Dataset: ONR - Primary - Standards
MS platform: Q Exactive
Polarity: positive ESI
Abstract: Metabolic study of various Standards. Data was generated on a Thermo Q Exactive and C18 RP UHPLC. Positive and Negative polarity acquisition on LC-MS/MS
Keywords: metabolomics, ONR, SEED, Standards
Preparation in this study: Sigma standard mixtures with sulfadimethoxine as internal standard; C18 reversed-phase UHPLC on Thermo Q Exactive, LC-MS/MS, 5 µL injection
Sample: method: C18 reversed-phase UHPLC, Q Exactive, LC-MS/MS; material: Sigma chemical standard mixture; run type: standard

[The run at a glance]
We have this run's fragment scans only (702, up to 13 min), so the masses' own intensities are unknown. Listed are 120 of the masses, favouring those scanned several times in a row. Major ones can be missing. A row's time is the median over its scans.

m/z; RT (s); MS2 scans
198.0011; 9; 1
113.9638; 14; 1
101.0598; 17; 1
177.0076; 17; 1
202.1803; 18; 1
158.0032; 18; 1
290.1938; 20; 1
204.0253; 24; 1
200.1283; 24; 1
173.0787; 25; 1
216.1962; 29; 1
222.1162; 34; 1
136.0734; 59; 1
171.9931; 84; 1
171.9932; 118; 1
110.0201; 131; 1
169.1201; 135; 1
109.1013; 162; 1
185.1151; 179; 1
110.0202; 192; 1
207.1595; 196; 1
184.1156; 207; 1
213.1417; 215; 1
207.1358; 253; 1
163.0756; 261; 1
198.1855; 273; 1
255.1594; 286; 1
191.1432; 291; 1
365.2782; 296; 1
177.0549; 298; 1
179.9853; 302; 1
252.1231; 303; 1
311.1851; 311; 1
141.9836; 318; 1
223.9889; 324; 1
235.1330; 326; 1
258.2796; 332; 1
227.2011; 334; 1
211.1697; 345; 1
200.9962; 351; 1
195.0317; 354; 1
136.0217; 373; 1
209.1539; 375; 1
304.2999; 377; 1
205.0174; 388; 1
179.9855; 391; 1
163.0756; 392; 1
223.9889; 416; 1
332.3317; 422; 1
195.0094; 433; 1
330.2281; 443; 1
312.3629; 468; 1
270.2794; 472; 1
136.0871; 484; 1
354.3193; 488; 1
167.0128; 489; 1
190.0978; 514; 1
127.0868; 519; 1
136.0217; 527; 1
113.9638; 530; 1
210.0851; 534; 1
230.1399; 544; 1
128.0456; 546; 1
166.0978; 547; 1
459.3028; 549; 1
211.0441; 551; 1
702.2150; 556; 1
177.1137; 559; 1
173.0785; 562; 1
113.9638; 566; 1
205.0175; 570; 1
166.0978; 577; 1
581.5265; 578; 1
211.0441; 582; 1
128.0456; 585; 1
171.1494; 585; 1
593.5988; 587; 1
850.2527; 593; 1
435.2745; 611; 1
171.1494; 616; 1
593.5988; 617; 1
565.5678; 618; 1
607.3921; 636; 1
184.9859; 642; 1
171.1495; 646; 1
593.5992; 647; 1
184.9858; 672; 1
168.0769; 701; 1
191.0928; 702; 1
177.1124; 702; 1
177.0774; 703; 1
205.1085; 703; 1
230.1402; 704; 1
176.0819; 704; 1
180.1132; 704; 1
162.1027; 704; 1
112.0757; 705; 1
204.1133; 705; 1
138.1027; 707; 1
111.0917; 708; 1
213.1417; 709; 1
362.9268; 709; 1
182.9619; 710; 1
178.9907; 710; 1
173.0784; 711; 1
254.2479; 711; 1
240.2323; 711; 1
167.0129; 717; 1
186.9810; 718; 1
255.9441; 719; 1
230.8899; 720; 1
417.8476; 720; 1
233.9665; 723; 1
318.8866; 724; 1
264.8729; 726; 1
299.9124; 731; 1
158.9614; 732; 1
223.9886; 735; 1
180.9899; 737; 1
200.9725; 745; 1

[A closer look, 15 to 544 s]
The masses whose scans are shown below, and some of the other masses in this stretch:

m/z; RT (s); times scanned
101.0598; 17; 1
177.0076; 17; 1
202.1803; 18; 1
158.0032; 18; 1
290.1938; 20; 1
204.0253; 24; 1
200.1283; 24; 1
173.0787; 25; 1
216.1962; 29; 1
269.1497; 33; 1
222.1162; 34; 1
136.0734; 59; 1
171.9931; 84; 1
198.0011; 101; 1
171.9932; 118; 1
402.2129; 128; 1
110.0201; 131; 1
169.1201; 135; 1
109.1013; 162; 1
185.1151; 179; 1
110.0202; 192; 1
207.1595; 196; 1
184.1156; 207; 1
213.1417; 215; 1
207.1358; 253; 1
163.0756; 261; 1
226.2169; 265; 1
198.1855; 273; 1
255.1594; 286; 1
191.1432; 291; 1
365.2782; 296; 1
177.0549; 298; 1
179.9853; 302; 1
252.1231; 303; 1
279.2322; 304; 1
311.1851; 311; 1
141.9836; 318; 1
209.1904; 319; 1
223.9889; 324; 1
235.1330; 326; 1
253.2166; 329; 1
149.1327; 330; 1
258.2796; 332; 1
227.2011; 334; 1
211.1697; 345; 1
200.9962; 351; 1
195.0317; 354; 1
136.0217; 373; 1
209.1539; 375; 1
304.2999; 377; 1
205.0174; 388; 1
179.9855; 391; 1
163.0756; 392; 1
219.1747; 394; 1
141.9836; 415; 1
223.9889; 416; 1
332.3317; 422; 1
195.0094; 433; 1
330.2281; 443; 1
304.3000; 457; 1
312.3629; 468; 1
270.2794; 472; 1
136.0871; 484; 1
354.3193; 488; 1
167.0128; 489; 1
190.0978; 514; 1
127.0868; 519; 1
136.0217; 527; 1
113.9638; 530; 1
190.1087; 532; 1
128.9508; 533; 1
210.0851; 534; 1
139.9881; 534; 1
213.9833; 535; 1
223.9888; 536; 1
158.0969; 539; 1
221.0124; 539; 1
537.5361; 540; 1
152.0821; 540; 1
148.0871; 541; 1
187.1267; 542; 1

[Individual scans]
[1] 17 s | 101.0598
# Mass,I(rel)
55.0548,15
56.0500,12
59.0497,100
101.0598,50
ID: Likely formula C5H8O2 ([M+H]+, ion C5H9O2+). Estimated probability 0.90.
Peaks:
- 55.0548 C4H7+
- 59.0497 C3H7O+
- 101.0598 C5H9O2+ (precursor)
Possible structures for C5H8O2 [M+H]+ (probability):
- 5-valerolactone, O=C1CCCCO1, p=0.37
- CCC(=O)C(C)=O, p=0.08
- Allyl acetate, C=CCOC(C)=O, p=0.04
- other, p=0.51

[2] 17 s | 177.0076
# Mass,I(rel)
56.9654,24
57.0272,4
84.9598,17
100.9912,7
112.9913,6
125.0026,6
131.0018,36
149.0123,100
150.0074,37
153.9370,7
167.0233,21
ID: Probably not a sample metabolite as such: calcium adduct ion, CaC4H9O5+. Estimated probability 0.97.

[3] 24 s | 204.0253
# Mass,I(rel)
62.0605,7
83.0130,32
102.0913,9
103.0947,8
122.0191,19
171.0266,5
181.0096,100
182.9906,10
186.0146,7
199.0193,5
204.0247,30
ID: Not annotated.

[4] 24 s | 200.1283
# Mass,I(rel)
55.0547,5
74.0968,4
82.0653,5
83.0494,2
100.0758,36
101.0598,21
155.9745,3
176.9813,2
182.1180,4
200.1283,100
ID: The ion is C10H18NO3+. Estimated probability 1.00.
Peaks:
- 55.0547 C4H7+
- 74.0968 C4H12N+
- 82.0653 C5H8N+
- 83.0494 C5H7O+
- 100.0758 C5H10NO+
- 101.0598 C5H9O2+
- 182.1180 C10H16NO2+
- 200.1283 C10H18NO3+ (precursor)

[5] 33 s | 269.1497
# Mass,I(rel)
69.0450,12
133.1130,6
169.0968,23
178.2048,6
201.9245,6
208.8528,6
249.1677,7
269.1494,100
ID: Candidate ion formulas, none certain: C13H21N2O4+, score 0.20.

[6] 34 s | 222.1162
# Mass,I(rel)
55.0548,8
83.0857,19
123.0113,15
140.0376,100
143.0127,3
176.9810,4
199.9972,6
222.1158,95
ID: [M+H]+ of C9H19NO3S, probably CAPS, O=S(=O)(O)CCCNC1CCCCC1. Estimated probability 0.71. Class: Organic sulfonic acids and derivatives.
Peaks:
- 55.0548 C4H7+
- 83.0857 C6H11+
- 123.0113 C3H7O3S+
- 140.0376 C3H10NO3S+
- 222.1158 C9H20NO3S+ (precursor)
Possible structures for C9H19NO3S [M+H]+ (probability):
- CAPS, O=S(=O)(O)CCCNC1CCCCC1, p=0.71
- other, p=0.29

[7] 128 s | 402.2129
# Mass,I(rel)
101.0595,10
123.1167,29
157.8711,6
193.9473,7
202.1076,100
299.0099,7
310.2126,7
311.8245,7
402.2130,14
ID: Candidate ion formulas, none certain: C19H32NO8+, score 0.44.

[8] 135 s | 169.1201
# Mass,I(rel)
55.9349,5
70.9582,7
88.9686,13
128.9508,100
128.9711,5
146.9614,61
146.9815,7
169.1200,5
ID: Likely inorganic or metal-containing ion. Estimated probability 0.80.

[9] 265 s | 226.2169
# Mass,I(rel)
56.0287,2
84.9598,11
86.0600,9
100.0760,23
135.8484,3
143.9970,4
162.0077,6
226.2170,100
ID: The ion is C14H28NO+. This ion alone may not settle the call. Estimated probability 0.94.
Peaks:
- 86.0600 C4H8NO+
- 100.0760 C5H10NO+
- 226.2170 C14H28NO+ (precursor)

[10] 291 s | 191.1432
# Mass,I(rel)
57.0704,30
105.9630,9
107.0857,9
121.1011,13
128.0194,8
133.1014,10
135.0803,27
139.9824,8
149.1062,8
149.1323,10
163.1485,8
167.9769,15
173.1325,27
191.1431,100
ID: The ion is C13H19O+. Estimated probability 1.00.
Peaks:
- 57.0704 C4H9+
- 107.0857 C8H11+
- 121.1011 C9H13+
- 133.1014 C10H13+
- 135.0803 C9H11O+
- 149.1323 C11H17+
- 163.1485 C12H19+
- 173.1325 C13H17+
- 191.1431 C13H19O+ (precursor)

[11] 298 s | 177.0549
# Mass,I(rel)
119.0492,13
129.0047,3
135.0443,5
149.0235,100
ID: The ion is C10H9O3+. Estimated probability 0.96.
Peaks:
- 119.0492 C8H7O+
- 135.0443 C8H7O2+
- 149.0235 C8H5O3+

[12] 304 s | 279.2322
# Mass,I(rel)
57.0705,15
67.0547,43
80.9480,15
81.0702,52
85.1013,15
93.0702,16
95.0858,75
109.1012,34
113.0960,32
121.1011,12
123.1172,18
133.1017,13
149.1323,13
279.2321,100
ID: The ion is C18H31O2+. Estimated probability 1.00. Class: Fatty Acyls.
Peaks:
- 57.0705 C4H9+
- 67.0547 C5H7+
- 81.0702 C6H9+
- 85.1013 C6H13+
- 93.0702 C7H9+
- 95.0858 C7H11+
- 109.1012 C8H13+
- 113.0960 C7H13O+
- 121.1011 C9H13+
- 123.1172 C9H15+
- 133.1017 C10H13+
- 149.1323 C11H17+
- 279.2321 C18H31O2+ (precursor)

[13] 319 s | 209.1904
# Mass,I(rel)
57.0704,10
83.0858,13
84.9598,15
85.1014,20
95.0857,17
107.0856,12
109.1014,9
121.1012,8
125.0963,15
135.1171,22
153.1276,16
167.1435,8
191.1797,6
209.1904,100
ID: The ion is C14H25O+. Estimated probability 1.00.
Peaks:
- 57.0704 C4H9+
- 83.0858 C6H11+
- 85.1014 C6H13+
- 95.0857 C7H11+
- 107.0856 C8H11+
- 109.1014 C8H13+
- 121.1012 C9H13+
- 125.0963 C8H13O+
- 135.1171 C10H15+
- 153.1276 C10H17O+
- 167.1435 C11H19O+
- 191.1797 C14H23+
- 209.1904 C14H25O+ (precursor)

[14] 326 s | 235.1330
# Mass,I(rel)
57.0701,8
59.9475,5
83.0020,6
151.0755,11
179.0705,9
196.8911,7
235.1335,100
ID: The ion is C14H19O3+. Estimated probability 0.98.
Peaks:
- 57.0701 C4H9+
- 151.0755 C9H11O2+
- 179.0705 C10H11O3+
- 235.1335 C14H19O3+ (precursor)

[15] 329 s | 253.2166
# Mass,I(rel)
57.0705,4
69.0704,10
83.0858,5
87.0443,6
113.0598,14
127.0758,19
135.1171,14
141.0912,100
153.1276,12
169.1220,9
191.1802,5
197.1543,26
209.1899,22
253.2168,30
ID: The ion is C16H29O2+. Estimated probability 0.98.
Peaks:
- 57.0705 C4H9+
- 69.0704 C5H9+
- 83.0858 C6H11+
- 87.0443 C4H7O2+
- 113.0598 C6H9O2+
- 127.0758 C7H11O2+
- 135.1171 C10H15+
- 141.0912 C8H13O2+
- 153.1276 C10H17O+
- 169.1220 C10H17O2+
- 191.1802 C14H23+
- 197.1543 C12H21O2+
- 209.1899 C14H25O+
- 253.2168 C16H29O2+ (precursor)

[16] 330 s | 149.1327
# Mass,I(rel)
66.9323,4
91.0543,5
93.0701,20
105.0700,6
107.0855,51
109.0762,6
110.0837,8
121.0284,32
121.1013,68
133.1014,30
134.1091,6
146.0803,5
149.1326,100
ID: The ion is C11H17+. Estimated probability 1.00.
Peaks:
- 91.0543 C7H7+
- 93.0701 C7H9+
- 105.0700 C8H9+
- 107.0855 C8H11+
- 121.1013 C9H13+
- 133.1014 C10H13+
- 149.1326 C11H17+ (precursor)

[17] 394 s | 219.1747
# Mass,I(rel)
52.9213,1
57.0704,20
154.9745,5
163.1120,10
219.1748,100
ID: Likely formula C15H22O ([M+H]+, ion C15H23O+). Estimated probability 0.94.
Peaks:
- 57.0704 C4H9+
- 163.1120 C11H15O+
- 219.1748 C15H23O+ (precursor)
Possible structures for C15H22O [M+H]+ (probability):
- 3,5-Di-tert-butylbenzaldehyde, CC(C)(C)c1cc(C=O)cc(C(C)(C)C)c1, p=0.18
- other, p=0.82

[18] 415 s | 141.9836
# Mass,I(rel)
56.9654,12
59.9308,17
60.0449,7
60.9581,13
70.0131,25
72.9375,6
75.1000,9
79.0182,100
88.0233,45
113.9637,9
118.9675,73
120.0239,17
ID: No annotation.

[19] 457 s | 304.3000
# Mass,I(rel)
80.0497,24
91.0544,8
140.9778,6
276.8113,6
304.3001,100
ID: The ion is C21H38N+. Estimated probability 1.00. Class: Pyridines and derivatives.
Peaks:
- 80.0497 C5H6N+
- 91.0544 C7H7+
- 304.3001 C21H38N+ (precursor)

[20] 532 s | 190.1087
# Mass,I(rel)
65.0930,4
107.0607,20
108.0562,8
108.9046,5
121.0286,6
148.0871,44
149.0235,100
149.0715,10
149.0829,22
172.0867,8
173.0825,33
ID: Likely formula C9H11N5 ([M+H]+, ion C9H12N5+). Estimated probability 0.89.
Peaks:
- 107.0607 C6H7N2+
- 108.0562 C5H6N3+
- 148.0871 C8H10N3+
- 149.0829 C7H9N4+
- 173.0825 C9H9N4+
Possible structures for C9H11N5 [M+H]+ (probability):
- 4,6,7-trimethylpteridin-2-amine, Cc1nc2nc(N)nc(C)c2nc1C, p=0.36
- other, p=0.64

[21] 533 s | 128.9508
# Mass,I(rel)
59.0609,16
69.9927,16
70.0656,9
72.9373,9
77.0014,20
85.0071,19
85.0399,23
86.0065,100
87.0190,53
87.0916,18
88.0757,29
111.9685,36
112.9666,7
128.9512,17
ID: Likely inorganic or metal-containing ion. A better scan would help confirm this. Estimated probability 0.78.

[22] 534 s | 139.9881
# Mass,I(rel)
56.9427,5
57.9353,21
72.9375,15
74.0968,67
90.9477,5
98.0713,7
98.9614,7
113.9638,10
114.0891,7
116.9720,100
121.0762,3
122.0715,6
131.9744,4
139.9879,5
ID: Likely inorganic or metal-containing ion. A better scan would help confirm this. Estimated probability 0.78.

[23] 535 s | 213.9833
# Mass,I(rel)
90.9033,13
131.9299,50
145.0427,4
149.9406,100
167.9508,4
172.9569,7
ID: Likely inorganic or metal-containing ion. Estimated probability 0.80.

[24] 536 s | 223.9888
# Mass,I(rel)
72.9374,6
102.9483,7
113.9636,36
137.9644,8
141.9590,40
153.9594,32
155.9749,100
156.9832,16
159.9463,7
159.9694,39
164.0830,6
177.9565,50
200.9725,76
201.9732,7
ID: Likely inorganic or metal-containing ion. Estimated probability 0.80.

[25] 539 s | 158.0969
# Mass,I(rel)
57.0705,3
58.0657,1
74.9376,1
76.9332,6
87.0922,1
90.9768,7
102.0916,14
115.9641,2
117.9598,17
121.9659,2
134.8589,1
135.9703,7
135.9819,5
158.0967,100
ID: Likely inorganic or metal-containing ion. A better scan would help confirm this. Estimated probability 0.78.

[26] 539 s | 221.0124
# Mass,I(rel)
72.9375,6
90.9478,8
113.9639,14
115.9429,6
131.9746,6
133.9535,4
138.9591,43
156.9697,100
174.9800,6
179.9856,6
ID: Likely inorganic or metal-containing ion. Estimated probability 0.80.

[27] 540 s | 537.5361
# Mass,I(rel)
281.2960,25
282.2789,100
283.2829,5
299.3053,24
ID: Tentatively N-[2-(hexadecanoylamino)ethyl]hexadecanamide, CCCCCCCCCCCCCCCC(=O)NCCNC(=O)CCCCCCCCCCCCCCC or a related isomer (C34H68N2O2, [M+H]+). Estimated probability 0.68. Class: Fatty Acyls.
Peaks:
- 281.2960 C18H37N2+
- 282.2789 C18H36NO+
- 299.3053 C18H39N2O+

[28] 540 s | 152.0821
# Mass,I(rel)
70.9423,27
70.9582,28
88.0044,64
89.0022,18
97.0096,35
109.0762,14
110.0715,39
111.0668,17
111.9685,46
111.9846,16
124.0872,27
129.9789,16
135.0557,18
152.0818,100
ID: Tentative composition C7H10N3O+.

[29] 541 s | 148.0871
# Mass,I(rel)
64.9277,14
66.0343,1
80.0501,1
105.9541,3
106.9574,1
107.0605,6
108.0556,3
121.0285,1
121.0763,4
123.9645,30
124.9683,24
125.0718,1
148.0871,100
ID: Likely formula C8H9N3 ([M+H]+, ion C8H10N3+).

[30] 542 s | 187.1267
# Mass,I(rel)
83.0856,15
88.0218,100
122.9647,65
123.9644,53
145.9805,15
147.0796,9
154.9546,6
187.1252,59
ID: Tentative composition C9H19N2S+. The call may need more than this one scan.

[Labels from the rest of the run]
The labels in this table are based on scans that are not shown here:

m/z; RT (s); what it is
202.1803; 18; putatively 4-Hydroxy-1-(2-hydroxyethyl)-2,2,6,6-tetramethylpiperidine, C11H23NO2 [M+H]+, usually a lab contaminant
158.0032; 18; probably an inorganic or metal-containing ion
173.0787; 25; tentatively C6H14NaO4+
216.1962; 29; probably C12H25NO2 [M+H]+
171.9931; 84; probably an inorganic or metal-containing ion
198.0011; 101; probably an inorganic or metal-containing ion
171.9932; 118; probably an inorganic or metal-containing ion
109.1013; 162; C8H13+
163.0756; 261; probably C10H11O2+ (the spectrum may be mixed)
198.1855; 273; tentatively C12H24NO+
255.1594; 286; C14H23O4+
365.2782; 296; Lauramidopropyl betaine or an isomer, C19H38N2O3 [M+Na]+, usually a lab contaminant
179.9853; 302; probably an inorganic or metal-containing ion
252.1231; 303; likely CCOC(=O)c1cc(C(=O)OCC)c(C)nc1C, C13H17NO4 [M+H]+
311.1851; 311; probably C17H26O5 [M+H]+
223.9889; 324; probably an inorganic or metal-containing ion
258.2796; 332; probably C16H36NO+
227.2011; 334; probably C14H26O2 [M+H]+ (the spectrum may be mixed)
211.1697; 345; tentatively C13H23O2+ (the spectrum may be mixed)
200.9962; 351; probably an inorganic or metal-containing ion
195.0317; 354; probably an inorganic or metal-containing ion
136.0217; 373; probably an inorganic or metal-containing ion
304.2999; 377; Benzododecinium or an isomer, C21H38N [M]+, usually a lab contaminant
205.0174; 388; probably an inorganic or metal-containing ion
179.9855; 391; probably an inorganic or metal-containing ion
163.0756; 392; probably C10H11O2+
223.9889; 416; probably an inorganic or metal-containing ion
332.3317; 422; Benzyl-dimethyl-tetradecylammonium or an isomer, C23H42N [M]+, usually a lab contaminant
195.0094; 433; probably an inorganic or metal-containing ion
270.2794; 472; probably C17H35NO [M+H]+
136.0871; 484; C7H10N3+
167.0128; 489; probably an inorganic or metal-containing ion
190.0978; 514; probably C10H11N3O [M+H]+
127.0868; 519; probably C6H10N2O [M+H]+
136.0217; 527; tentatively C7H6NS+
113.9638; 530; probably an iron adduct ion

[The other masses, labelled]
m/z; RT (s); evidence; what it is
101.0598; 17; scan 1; probably C5H8O2 [M+H]+
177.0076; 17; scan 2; probably a calcium adduct ion
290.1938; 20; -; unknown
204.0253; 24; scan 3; unknown
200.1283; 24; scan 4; C10H18NO3+
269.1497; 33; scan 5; unknown
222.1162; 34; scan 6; likely CAPS, C9H19NO3S [M+H]+, usually a lab contaminant
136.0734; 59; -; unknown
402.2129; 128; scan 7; unknown
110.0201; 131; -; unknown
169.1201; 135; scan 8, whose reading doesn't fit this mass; unknown
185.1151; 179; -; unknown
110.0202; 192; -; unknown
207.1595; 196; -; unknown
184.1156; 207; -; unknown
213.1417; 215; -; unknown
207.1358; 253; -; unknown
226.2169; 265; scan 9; probably C14H28NO+
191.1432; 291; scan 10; C13H19O+
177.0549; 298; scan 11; C10H9O3+
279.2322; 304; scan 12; C18H31O2+
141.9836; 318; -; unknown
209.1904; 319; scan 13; C14H25O+
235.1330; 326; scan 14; C14H19O3+
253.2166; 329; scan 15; C16H29O2+
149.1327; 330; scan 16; C11H17+
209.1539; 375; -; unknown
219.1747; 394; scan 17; probably C15H22O [M+H]+
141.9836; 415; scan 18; unknown
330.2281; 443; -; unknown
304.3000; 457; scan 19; C21H38N+
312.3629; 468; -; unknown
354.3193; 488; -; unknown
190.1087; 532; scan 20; probably C9H11N5 [M+H]+
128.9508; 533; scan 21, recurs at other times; probably an inorganic or metal-containing ion (perhaps background, or a peak's tail)
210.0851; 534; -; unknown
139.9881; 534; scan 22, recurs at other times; probably an inorganic or metal-containing ion (perhaps background, or a peak's tail)
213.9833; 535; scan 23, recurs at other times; probably an inorganic or metal-containing ion (perhaps background, or a peak's tail)
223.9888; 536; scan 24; probably an inorganic or metal-containing ion
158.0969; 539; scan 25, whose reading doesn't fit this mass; unknown
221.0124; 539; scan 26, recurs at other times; probably an inorganic or metal-containing ion (perhaps background, or a peak's tail)
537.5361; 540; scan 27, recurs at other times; tentatively N-[2-(hexadecanoylamino)ethyl]hexadecanamide or an isomer, C34H68N2O2 [M+H]+, usually a lab contaminant (perhaps background, or a peak's tail)
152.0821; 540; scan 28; tentatively C7H10N3O+
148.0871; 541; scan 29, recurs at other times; probably C8H9N3 [M+H]+ (perhaps background, or a peak's tail)
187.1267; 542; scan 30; tentatively C9H19N2S+